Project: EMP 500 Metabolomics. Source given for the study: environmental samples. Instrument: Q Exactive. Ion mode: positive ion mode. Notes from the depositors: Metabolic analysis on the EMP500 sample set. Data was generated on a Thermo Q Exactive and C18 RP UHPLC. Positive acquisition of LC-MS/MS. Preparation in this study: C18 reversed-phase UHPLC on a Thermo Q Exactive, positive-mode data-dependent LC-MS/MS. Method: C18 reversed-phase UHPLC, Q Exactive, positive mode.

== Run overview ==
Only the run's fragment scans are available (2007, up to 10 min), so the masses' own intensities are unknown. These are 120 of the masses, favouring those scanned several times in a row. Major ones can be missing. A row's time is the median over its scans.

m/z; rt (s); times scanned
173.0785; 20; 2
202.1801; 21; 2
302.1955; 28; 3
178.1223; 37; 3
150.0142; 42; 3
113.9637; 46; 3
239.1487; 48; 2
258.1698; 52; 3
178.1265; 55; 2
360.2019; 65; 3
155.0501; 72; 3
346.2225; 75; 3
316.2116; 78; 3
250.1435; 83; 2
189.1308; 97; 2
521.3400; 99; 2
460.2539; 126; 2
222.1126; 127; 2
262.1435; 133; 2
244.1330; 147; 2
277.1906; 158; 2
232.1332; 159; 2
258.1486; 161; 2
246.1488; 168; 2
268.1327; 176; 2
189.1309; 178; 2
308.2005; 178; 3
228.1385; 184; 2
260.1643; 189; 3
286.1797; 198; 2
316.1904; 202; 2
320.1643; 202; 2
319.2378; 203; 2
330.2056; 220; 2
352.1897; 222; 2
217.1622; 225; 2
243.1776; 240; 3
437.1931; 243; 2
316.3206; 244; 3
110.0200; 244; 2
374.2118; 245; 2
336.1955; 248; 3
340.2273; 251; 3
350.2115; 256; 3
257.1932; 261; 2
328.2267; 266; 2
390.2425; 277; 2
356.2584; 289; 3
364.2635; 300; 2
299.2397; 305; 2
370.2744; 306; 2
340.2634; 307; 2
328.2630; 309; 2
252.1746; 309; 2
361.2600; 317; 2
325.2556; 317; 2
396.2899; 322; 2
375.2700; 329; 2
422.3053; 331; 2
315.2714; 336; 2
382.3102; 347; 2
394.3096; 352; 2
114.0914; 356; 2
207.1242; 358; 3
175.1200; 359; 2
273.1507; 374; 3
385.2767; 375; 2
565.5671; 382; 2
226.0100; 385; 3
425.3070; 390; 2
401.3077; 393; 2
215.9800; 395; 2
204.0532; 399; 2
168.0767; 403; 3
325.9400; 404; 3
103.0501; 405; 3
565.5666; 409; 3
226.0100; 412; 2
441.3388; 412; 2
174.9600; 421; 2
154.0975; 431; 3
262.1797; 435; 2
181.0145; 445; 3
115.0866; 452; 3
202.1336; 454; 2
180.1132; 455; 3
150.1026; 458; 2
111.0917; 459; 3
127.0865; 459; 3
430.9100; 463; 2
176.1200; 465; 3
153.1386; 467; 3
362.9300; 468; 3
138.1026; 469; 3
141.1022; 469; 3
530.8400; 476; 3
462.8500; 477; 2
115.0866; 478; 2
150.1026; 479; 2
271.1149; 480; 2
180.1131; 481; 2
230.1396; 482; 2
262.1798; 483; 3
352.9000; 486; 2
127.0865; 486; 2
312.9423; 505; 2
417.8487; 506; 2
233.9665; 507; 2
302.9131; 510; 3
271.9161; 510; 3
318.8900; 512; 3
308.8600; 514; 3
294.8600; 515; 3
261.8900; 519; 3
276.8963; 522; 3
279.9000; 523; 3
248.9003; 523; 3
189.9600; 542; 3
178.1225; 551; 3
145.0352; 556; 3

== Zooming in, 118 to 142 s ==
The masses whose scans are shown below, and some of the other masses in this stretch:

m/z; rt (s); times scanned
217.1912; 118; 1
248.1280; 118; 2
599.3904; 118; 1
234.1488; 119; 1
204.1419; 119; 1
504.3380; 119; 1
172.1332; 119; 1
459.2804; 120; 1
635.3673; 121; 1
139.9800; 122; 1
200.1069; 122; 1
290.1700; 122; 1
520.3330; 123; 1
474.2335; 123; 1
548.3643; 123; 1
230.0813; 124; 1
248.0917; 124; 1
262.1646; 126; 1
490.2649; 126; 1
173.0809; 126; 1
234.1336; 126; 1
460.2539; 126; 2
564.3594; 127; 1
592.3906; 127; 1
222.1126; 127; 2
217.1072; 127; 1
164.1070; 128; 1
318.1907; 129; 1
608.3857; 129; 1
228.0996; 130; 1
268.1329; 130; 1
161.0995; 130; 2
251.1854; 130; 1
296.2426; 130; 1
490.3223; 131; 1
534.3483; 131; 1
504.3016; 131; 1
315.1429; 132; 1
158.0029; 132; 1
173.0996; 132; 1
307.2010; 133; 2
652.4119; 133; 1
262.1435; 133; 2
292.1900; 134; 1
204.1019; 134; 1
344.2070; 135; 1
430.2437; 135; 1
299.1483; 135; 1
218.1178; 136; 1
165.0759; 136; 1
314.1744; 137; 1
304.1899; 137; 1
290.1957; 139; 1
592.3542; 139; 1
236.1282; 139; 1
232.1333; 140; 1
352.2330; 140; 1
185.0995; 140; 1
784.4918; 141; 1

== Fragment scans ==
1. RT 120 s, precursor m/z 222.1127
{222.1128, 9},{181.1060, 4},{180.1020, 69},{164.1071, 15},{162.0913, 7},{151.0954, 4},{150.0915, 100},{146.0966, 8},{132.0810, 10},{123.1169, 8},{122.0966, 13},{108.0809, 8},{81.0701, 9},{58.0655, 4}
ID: Ion C12H16NO3+, likely [M+H]+ of C12H15NO3; structure open. (p = 0.83).
Peak assignments:
- m/z 58.0655 C3H8N+
- m/z 81.0701 C6H9+
- m/z 108.0809 C7H10N+
- m/z 122.0966 C8H12N+
- m/z 123.1169 C9H15+ (C3HNO3 lost)
- m/z 132.0810 C9H10N+ (C3H6O3 lost)
- m/z 146.0966 C10H12N+ (C2H4O3 lost)
- m/z 150.0915 C9H12NO+ (C3H4O2 lost)
- m/z 162.0913 C10H12NO+ (C2H4O2 lost)
- m/z 164.1071 C10H14NO+ (C2H2O2 lost)
- m/z 180.1020 C10H14NO2+ (C2H2O lost)
- m/z 222.1128 C12H16NO3+ (precursor)

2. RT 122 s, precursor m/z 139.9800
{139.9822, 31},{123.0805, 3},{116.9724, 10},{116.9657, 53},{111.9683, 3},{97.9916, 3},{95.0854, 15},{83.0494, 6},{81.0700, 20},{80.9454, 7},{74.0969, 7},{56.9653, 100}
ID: Likely inorganic or metal-containing ion. (p = 0.80)

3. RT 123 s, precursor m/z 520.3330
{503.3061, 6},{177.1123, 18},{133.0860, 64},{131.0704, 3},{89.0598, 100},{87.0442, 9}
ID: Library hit: undecaethylene glycol; C22H46O12; [M+NH4]+; OCCOCCOCCOCCOCCOCCOCCOCCOCCOCCOCCO. Compound class: Organooxygen compounds.
Peak assignments:
- m/z 87.0442 C4H7O2+
- m/z 89.0598 C4H9O2+ (piece *CCOCCO)
- m/z 131.0704 C6H11O3+
- m/z 133.0860 C6H13O3+ (piece *CCOCCOCCO)
- m/z 177.1123 C8H17O4+ (piece *CCOCCOCCOCCO)
- m/z 503.3061 C22H47O12+ (NH3 lost)

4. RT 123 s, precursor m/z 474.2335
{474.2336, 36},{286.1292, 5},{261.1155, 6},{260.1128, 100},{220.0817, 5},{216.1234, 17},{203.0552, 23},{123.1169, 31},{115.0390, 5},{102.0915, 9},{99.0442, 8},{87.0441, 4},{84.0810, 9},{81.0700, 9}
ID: Best ion formula, uncertain: C22H36NO10+. (p = 0.70).
Peak assignments:
- m/z 81.0700 C6H9+
- m/z 84.0810 C5H10N+
- m/z 87.0441 C4H7O2+
- m/z 99.0442 C5H7O2+
- m/z 102.0915 C5H12NO+
- m/z 115.0390 C5H7O3+
- m/z 123.1169 C9H15+
- m/z 203.0552 C8H11O6+
- m/z 216.1234 C10H18NO4+
- m/z 220.0817 C8H14NO6+
- m/z 260.1128 C11H18NO6+
- m/z 286.1292 C13H20NO6+
- m/z 474.2336 C22H36NO10+ (precursor)

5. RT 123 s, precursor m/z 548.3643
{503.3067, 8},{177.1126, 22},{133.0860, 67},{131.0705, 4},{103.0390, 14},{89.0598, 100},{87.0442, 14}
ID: Ion C24H54NO12+, likely [M+NH4]+ of C24H50O12; structure open. (p = 0.93). Class: Organooxygen compounds.
Peak assignments:
- m/z 87.0442 C4H7O2+
- m/z 89.0598 C4H9O2+
- m/z 103.0390 C4H7O3+
- m/z 133.0860 C6H13O3+
- m/z 177.1126 C8H17O4+
- m/z 503.3067 C22H47O12+ (C2H7N lost)
Chance of each structure for C24H50O12 [M+NH4]+:
- 0.13 CCOCCOCCOCCOCCOCCOCCOCCOCCOCCOCCOCCO (in silico)
- 0.87 not listed

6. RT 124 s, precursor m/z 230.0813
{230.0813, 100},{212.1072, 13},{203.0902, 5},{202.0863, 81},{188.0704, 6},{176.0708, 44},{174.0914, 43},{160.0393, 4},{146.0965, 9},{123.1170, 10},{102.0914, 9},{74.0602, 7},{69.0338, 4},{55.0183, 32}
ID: The ion is C13H12NO3+. (p = 0.94).
Peak assignments:
- m/z 55.0183 C3H3O+
- m/z 69.0338 C4H5O+
- m/z 146.0965 C10H12N+ (C3O3 lost)
- m/z 160.0393 C9H6NO2+ (C4H6O lost)
- m/z 174.0914 C11H12NO+ (C2O2 lost)
- m/z 176.0708 C10H10NO2+ (C3H2O lost)
- m/z 188.0704 C11H10NO2+ (C2H2O lost)
- m/z 202.0863 C12H12NO2+ (CO lost)
- m/z 230.0813 C13H12NO3+ (precursor)

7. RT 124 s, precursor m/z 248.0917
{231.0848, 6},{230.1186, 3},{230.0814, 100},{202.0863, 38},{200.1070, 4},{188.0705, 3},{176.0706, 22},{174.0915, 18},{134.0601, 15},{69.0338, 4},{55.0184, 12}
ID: The ion is C13H14NO4+. (p = 0.99).
Peak assignments:
- m/z 55.0184 C3H3O+
- m/z 69.0338 C4H5O+
- m/z 134.0601 C8H8NO+
- m/z 174.0915 C11H12NO+ (C2H2O3 lost)
- m/z 176.0706 C10H10NO2+ (C3H4O2 lost)
- m/z 202.0863 C12H12NO2+ (CH2O2 lost)
- m/z 230.0814 C13H12NO3+ (H2O lost)

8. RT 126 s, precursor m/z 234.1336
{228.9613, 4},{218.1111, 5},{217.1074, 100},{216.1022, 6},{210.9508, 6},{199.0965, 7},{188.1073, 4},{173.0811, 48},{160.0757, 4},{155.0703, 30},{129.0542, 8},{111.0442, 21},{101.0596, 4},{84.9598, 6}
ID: The ion is C10H20NO5+. (p = 1.00).
Peak assignments:
- m/z 101.0596 C5H9O2+
- m/z 111.0442 C6H7O2+
- m/z 129.0542 C6H9O3+
- m/z 155.0703 C8H11O3+
- m/z 173.0811 C8H13O4+ (C2H7NO lost)
- m/z 199.0965 C10H15O4+ (H2O + NH3 lost)
- m/z 217.1074 C10H17O5+ (NH3 lost)

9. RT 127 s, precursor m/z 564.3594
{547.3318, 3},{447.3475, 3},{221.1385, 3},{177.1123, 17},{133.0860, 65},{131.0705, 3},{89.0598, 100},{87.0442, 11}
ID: Putatively dodecaethylene glycol (C24H50O13, [M+NH4]+): OCCOCCOCCOCCOCCOCCOCCOCCOCCOCCOCCOCCO.
Peak assignments:
- m/z 87.0442 C4H7O2+
- m/z 89.0598 C4H9O2+ (piece *CCOCCO)
- m/z 131.0705 C6H11O3+
- m/z 133.0860 C6H13O3+ (piece *CCOCCOCCO)
- m/z 177.1123 C8H17O4+ (piece *CCOCCOCCOCCO)
- m/z 221.1385 C10H21O5+ (piece *CCOCCOCCOCCOCCO)
- m/z 547.3318 C24H51O13+ (NH3 lost)

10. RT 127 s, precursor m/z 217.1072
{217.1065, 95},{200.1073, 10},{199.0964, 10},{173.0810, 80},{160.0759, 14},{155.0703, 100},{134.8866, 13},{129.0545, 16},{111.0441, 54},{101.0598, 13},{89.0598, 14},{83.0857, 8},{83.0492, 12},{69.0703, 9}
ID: The ion is C10H17O5+. (p = 0.99).
Peak assignments:
- m/z 69.0703 C5H9+
- m/z 83.0492 C5H7O+
- m/z 83.0857 C6H11+
- m/z 89.0598 C4H9O2+
- m/z 101.0598 C5H9O2+
- m/z 111.0441 C6H7O2+
- m/z 129.0545 C6H9O3+ (C4H8O2 lost)
- m/z 155.0703 C8H11O3+ (C2H6O2 lost)
- m/z 173.0810 C8H13O4+ (C2H4O lost)
- m/z 199.0964 C10H15O4+ (H2O lost)
- m/z 217.1065 C10H17O5+ (precursor)

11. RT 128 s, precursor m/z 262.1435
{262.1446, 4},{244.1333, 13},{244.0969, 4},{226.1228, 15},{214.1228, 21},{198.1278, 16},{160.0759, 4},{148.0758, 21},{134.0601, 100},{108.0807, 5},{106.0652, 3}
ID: The ion is C15H20NO3+. (p = 1.00).
Peak assignments:
- m/z 108.0807 C7H10N+
- m/z 134.0601 C8H8NO+
- m/z 148.0758 C9H10NO+
- m/z 160.0759 C10H10NO+
- m/z 198.1278 C14H16N+ (CH2O2 + H2O lost)
- m/z 214.1228 C14H16NO+ (CH4O2 lost)
- m/z 226.1228 C15H16NO+ (2 H2O lost)
- m/z 244.1333 C15H18NO2+ (H2O lost)
- m/z 262.1446 C15H20NO3+ (precursor)

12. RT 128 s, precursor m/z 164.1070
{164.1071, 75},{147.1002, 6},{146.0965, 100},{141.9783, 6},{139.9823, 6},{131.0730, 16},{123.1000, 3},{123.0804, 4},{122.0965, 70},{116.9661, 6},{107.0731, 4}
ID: Ion C10H14NO+, likely [M+H]+ of C10H13NO; structure open. (p = 0.98).
Peak assignments:
- m/z 122.0965 C8H12N+ (C2H2O lost)
- m/z 131.0730 C9H9N+•
- m/z 146.0965 C10H12N+ (H2O lost)
- m/z 164.1071 C10H14NO+ (precursor)

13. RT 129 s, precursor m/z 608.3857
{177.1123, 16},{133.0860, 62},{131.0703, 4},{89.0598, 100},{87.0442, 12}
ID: C26H54O14, [M+NH4]+: HO-PEG13-OH or an isomer (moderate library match). C(COCCOCCOCCO)OCCOCCOCCOCCOCCOCCOCCOCCOCCO.
Peak assignments:
- m/z 87.0442 C4H7O2+
- m/z 89.0598 C4H9O2+
- m/z 133.0860 C6H13O3+
- m/z 177.1123 C8H17O4+

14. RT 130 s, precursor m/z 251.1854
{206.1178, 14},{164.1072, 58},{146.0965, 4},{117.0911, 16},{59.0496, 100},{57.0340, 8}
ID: Ion C12H27O5+, likely [M+H]+ of C12H26O5; structure open. (p = 0.92). Class: Organooxygen compounds.
Peak assignments:
- m/z 57.0340 C3H5O+
- m/z 59.0496 C3H7O+
- m/z 117.0911 C6H13O2+
Chance of each structure for C12H26O5 [M+H]+:
- 0.52 Tetrapropylene glycol, CC(O)COC(C)COC(C)COC(C)CO
- 0.05 CC(O)COC(C)COCC(C)OCC(C)O
- 0.05 1-[2-[2-(2-hydroxypropoxy)propoxy]propoxy]propan-2-ol, CC(O)COCC(C)OCC(C)OCC(C)O
- 0.05 CC(O)COCC(C)OC(C)COCC(C)O
- 0.33 not listed

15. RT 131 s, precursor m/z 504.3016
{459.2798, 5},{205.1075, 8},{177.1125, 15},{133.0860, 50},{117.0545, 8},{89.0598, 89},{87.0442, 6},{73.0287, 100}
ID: Ion C21H46NO12+, likely [M+NH4]+ of C21H42O12; structure open. (p = 0.93).
Peak assignments:
- m/z 73.0287 C3H5O2+
- m/z 87.0442 C4H7O2+
- m/z 89.0598 C4H9O2+
- m/z 117.0545 C5H9O3+
- m/z 133.0860 C6H13O3+
- m/z 177.1125 C8H17O4+
- m/z 205.1075 C9H17O5+
- m/z 459.2798 C20H43O11+ (CH3NO lost)

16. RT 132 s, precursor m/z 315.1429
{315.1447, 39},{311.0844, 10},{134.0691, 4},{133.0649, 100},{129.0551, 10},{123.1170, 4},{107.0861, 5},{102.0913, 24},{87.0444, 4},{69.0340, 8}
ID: Ion C15H23O7+, likely [M+H]+ of C15H22O7; structure open. (p = 0.94). Class: Benzene and substituted derivatives.
Peak assignments:
- m/z 69.0340 C4H5O+
- m/z 107.0861 C8H11+
- m/z 129.0551 C6H9O3+
- m/z 133.0649 C9H9O+
- m/z 315.1447 C15H23O7+ (precursor)
Chance of each structure for C15H22O7 [M+H]+:
- 0.35 [(2S,3R,4R,5R)-2,3,4,5,6-pentahydroxyhexyl] 4-ethylbenzoate, CCc1ccc(C(=O)OCC(O)C(O)C(O)C(O)CO)cc1
- 0.65 not listed

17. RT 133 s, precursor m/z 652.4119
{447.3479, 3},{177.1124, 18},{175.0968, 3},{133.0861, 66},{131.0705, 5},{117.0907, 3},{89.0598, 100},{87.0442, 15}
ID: Formula C28H58O15, ion [M+NH4]+. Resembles HO-PEG14-OH (C(COCCOCCOCCOCCO)OCCOCCOCCOCCOCCOCCOCCOCCOCCO) but not peak for peak; possibly an isomer.
Peak assignments:
- m/z 87.0442 C4H7O2+
- m/z 89.0598 C4H9O2+
- m/z 117.0907 C6H13O2+
- m/z 131.0705 C6H11O3+
- m/z 133.0861 C6H13O3+
- m/z 175.0968 C8H15O4+
- m/z 177.1124 C8H17O4+

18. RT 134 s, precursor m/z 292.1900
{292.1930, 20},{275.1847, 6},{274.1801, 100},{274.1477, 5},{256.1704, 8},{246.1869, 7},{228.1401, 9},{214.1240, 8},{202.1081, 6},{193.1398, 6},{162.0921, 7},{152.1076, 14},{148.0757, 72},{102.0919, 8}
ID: The ion is C17H26NO3+. (p = 0.93).
Peak assignments:
- m/z 102.0919 C5H12NO+
- m/z 148.0757 C9H10NO+
- m/z 152.1076 C9H14NO+
- m/z 162.0921 C10H12NO+
- m/z 256.1704 C17H22NO+ (2 H2O lost)
- m/z 274.1801 C17H24NO2+ (H2O lost)
- m/z 292.1930 C17H26NO3+ (precursor)

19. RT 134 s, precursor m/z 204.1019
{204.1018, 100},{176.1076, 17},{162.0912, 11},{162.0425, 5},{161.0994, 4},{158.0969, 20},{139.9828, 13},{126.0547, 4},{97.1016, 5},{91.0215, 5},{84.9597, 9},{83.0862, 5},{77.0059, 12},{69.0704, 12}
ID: The ion is C12H14NO2+. (p = 0.96).
Peak assignments:
- m/z 69.0704 C5H9+
- m/z 83.0862 C6H11+
- m/z 126.0547 C6H8NO2+ (C6H6 lost)
- m/z 158.0969 C11H12N+ (CH2O2 lost)
- m/z 162.0912 C10H12NO+ (C2H2O lost)
- m/z 176.1076 C11H14NO+ (CO lost)
- m/z 204.1018 C12H14NO2+ (precursor)

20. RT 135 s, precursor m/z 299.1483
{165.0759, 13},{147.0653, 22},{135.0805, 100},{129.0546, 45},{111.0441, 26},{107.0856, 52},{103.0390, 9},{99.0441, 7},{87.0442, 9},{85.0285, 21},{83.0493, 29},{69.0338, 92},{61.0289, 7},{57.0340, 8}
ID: Ion C15H23O6+, likely [M+H]+ of C15H22O6; structure open. (p = 0.98).
Peak assignments:
- m/z 57.0340 C3H5O+
- m/z 61.0289 C2H5O2+
- m/z 69.0338 C4H5O+
- m/z 83.0493 C5H7O+
- m/z 85.0285 C4H5O2+
- m/z 87.0442 C4H7O2+
- m/z 99.0441 C5H7O2+
- m/z 103.0390 C4H7O3+
- m/z 107.0856 C8H11+
- m/z 111.0441 C6H7O2+
- m/z 129.0546 C6H9O3+
- m/z 135.0805 C9H11O+
- m/z 147.0653 C6H11O4+
- m/z 165.0759 C6H13O5+
Chance of each structure for C15H22O6 [M+H]+:
- 0.14 Cc1ccc(C2OCC(O)C(C(O)C(O)CO)O2)cc1C
- 0.11 Cc1ccc(C2OC(CO)C(O)C(C(O)CO)O2)cc1C
- 0.05 Cc1ccc(C2OCC(O)C(C(O)C(O)CO)O2)c(C)c1
- 0.70 not listed

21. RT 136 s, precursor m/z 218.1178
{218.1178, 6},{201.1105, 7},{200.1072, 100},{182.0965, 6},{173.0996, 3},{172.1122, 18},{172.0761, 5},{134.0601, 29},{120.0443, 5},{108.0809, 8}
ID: Ion C13H16NO2+, likely [M+H]+ of C13H15NO2; structure open. (p = 0.90).
Peak assignments:
- m/z 108.0809 C7H10N+
- m/z 120.0443 C7H6NO+ (C6H10O lost)
- m/z 134.0601 C8H8NO+ (C5H8O lost)
- m/z 172.0761 C11H10NO+ (C2H6O lost)
- m/z 172.1122 C12H14N+ (CH2O2 lost)
- m/z 182.0965 C13H12N+ (2 H2O lost)
- m/z 200.1072 C13H14NO+ (H2O lost)
- m/z 218.1178 C13H16NO2+ (precursor)
Chance of each structure for C13H15NO2 [M+H]+:
- 0.14 4-(1H-indol-3-yl)-3-methylbutanoic acid, CC(CC(=O)O)Cc1c[nH]c2ccccc12
- 0.11 1-hydroxy-1-(1H-indol-3-yl)-3-methylbutan-2-one, CC(C)C(=O)C(O)c1c[nH]c2ccccc12
- 0.75 not listed

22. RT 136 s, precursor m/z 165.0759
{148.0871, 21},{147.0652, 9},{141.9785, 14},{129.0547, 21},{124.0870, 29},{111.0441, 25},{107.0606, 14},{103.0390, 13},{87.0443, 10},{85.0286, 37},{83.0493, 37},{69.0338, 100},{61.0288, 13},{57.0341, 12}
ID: The ion is C6H13O5+. (p = 1.00).
Peak assignments:
- m/z 57.0341 C3H5O+
- m/z 61.0288 C2H5O2+
- m/z 69.0338 C4H5O+
- m/z 83.0493 C5H7O+
- m/z 85.0286 C4H5O2+
- m/z 87.0443 C4H7O2+ (C2H6O3 lost)
- m/z 103.0390 C4H7O3+ (C2H6O2 lost)
- m/z 111.0441 C6H7O2+ (3 H2O lost)
- m/z 129.0547 C6H9O3+ (2 H2O lost)
- m/z 147.0652 C6H11O4+ (H2O lost)

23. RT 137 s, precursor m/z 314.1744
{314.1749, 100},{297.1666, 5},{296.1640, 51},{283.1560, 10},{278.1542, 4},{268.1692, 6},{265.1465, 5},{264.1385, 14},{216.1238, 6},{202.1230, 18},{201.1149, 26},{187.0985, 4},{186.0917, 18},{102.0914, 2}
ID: The ion is C19H24NO3+. (p = 0.97).
Peak assignments:
- m/z 102.0914 C5H12NO+
- m/z 186.0917 C12H12NO+
- m/z 201.1149 C13H15NO+•
- m/z 202.1230 C13H16NO+
- m/z 264.1385 C18H18NO+
- m/z 268.1692 C18H22NO+ (CH2O2 lost)
- m/z 278.1542 C19H20NO+ (2 H2O lost)
- m/z 283.1560 C18H21NO2+•
- m/z 296.1640 C19H22NO2+ (H2O lost)
- m/z 314.1749 C19H24NO3+ (precursor)

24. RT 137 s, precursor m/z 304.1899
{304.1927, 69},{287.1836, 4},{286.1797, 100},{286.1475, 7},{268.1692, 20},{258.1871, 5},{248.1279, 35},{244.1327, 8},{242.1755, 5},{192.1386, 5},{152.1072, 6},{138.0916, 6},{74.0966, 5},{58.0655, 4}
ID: Best ion formula, uncertain: C18H26NO3+. (p = 0.68).
Peak assignments:
- m/z 58.0655 C3H8N+
- m/z 74.0966 C4H12N+
- m/z 138.0916 C8H12NO+
- m/z 152.1072 C9H14NO+
- m/z 192.1386 C12H18NO+
- m/z 244.1327 C15H18NO2+ (C3H8O lost)
- m/z 248.1279 C14H18NO3+ (C4H8 lost)
- m/z 268.1692 C18H22NO+ (2 H2O lost)
- m/z 286.1797 C18H24NO2+ (H2O lost)
- m/z 304.1927 C18H26NO3+ (precursor)

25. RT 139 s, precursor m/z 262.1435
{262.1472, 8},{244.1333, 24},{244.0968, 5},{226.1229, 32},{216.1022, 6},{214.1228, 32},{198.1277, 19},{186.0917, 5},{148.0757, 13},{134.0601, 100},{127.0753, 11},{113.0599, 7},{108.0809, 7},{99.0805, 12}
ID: The ion is C15H20NO3+. (p = 1.00).
Peak assignments:
- m/z 99.0805 C6H11O+
- m/z 108.0809 C7H10N+
- m/z 113.0599 C6H9O2+
- m/z 127.0753 C7H11O2+
- m/z 134.0601 C8H8NO+
- m/z 148.0757 C9H10NO+
- m/z 186.0917 C12H12NO+ (C3H8O2 lost)
- m/z 198.1277 C14H16N+ (CH2O2 + H2O lost)
- m/z 214.1228 C14H16NO+ (CH4O2 lost)
- m/z 216.1022 C13H14NO2+ (C2H6O lost)
- m/z 226.1229 C15H16NO+ (2 H2O lost)
- m/z 244.1333 C15H18NO2+ (H2O lost)

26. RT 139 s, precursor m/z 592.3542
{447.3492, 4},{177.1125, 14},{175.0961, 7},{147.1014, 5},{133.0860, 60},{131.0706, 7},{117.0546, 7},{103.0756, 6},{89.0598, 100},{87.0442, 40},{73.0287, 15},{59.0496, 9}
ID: Ion C25H54NO14+, likely [M+NH4]+ of C25H50O14; structure open. (p = 0.94). Class: Carboxylic acids and derivatives.
Peak assignments:
- m/z 59.0496 C3H7O+
- m/z 73.0287 C3H5O2+
- m/z 87.0442 C4H7O2+
- m/z 89.0598 C4H9O2+
- m/z 103.0756 C5H11O2+
- m/z 117.0546 C5H9O3+
- m/z 131.0706 C6H11O3+
- m/z 133.0860 C6H13O3+
- m/z 147.1014 C7H15O3+
- m/z 175.0961 C8H15O4+
- m/z 177.1125 C8H17O4+
Chance of each structure for C25H50O14 [M+NH4]+:
- 0.19 O=COCCOCCOCCOCCOCCOCCOCCOCCOCCOCCOCCOCCO (in silico)
- 0.05 COC(=O)COCCOCCOCCOCCOCCOCCOCCOCCOCCOCCOCCO
- 0.04 O=C(O)CCOCCOCCOCCOCCOCCOCCOCCOCCOCCOCCOCCO
- 0.72 not listed

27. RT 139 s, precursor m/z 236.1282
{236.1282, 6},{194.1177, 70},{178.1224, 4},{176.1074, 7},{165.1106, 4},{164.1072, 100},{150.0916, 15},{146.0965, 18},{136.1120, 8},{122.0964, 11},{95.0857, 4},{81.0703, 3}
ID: Ion C13H18NO3+, likely [M+H]+ of C13H17NO3; structure open. (p = 0.88).
Peak assignments:
- m/z 122.0964 C8H12N+
- m/z 136.1120 C9H14N+
- m/z 146.0965 C10H12N+ (C3H6O3 lost)
- m/z 150.0916 C9H12NO+ (C4H6O2 lost)
- m/z 164.1072 C10H14NO+ (C3H4O2 lost)
- m/z 176.1074 C11H14NO+ (C2H4O2 lost)
- m/z 178.1224 C11H16NO+ (C2H2O2 lost)
- m/z 194.1177 C11H16NO2+ (C2H2O lost)
- m/z 236.1282 C13H18NO3+ (precursor)

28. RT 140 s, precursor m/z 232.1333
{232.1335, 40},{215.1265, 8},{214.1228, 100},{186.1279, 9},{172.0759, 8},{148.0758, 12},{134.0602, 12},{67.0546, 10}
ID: Ion C14H18NO2+, likely [M+H]+ of C14H17NO2; structure open. (p = 0.95).
Peak assignments:
- m/z 67.0546 C5H7+
- m/z 134.0602 C8H8NO+ (C6H10O lost)
- m/z 148.0758 C9H10NO+ (C5H8O lost)
- m/z 172.0759 C11H10NO+ (C3H8O lost)
- m/z 186.1279 C13H16N+ (CH2O2 lost)
- m/z 214.1228 C14H16NO+ (H2O lost)
- m/z 232.1335 C14H18NO2+ (precursor)

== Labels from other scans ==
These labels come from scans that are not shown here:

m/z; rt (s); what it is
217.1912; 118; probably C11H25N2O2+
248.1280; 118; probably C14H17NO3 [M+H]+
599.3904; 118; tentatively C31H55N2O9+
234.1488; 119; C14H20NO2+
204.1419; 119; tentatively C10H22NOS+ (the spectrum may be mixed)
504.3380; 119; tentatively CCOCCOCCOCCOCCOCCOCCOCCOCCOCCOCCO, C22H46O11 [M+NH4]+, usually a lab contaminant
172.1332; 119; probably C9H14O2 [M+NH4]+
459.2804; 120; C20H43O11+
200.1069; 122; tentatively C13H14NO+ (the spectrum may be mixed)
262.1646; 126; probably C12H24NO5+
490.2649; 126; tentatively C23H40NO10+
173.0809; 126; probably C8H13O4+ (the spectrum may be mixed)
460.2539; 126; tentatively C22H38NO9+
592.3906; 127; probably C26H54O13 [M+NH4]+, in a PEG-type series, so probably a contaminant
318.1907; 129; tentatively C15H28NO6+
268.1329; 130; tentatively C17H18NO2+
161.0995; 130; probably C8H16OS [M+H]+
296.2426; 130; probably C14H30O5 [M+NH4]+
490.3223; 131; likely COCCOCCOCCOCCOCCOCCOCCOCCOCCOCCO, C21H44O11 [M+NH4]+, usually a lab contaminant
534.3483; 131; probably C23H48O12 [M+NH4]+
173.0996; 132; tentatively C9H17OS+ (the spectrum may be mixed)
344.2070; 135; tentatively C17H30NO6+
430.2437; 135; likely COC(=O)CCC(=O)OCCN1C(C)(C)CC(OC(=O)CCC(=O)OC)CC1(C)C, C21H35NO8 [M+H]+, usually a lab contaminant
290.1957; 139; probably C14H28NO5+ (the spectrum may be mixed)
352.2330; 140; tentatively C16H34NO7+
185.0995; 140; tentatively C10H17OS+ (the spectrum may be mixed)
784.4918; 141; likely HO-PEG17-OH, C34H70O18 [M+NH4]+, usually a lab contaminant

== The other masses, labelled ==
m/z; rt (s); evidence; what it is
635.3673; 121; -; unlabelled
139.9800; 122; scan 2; probably an inorganic or metal-containing ion
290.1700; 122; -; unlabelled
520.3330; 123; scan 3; putatively undecaethylene glycol, C22H46O12 [M+NH4]+, usually a lab contaminant
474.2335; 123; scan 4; tentatively C22H36NO10+
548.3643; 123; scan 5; probably C24H50O12 [M+NH4]+, in a PEG-type series, so probably a contaminant
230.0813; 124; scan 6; C13H12NO3+
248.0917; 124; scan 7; C13H14NO4+
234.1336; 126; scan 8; C10H20NO5+
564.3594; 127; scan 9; putatively dodecaethylene glycol, C24H50O13 [M+NH4]+, usually a lab contaminant
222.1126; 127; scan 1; probably C12H15NO3 [M+H]+
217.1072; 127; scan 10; C10H17O5+
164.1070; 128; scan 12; probably C10H13NO [M+H]+
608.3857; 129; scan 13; tentatively HO-PEG13-OH or an isomer, C26H54O14 [M+NH4]+, usually a lab contaminant
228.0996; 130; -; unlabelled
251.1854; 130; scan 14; probably C12H26O5 [M+H]+
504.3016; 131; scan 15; probably C21H42O12 [M+NH4]+
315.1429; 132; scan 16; probably C15H22O7 [M+H]+
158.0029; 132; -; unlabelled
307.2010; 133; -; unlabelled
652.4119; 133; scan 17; tentatively HO-PEG14-OH or an isomer, C28H58O15 [M+NH4]+, usually a lab contaminant
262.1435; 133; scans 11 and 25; C15H20NO3+
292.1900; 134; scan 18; C17H26NO3+
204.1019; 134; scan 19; C12H14NO2+
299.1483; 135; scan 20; probably C15H22O6 [M+H]+
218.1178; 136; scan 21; probably C13H15NO2 [M+H]+
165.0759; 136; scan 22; C6H13O5+
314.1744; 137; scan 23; C19H24NO3+
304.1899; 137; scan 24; tentatively C18H26NO3+
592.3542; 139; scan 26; probably C25H50O14 [M+NH4]+
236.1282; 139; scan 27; probably C13H17NO3 [M+H]+
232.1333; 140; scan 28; probably C14H17NO2 [M+H]+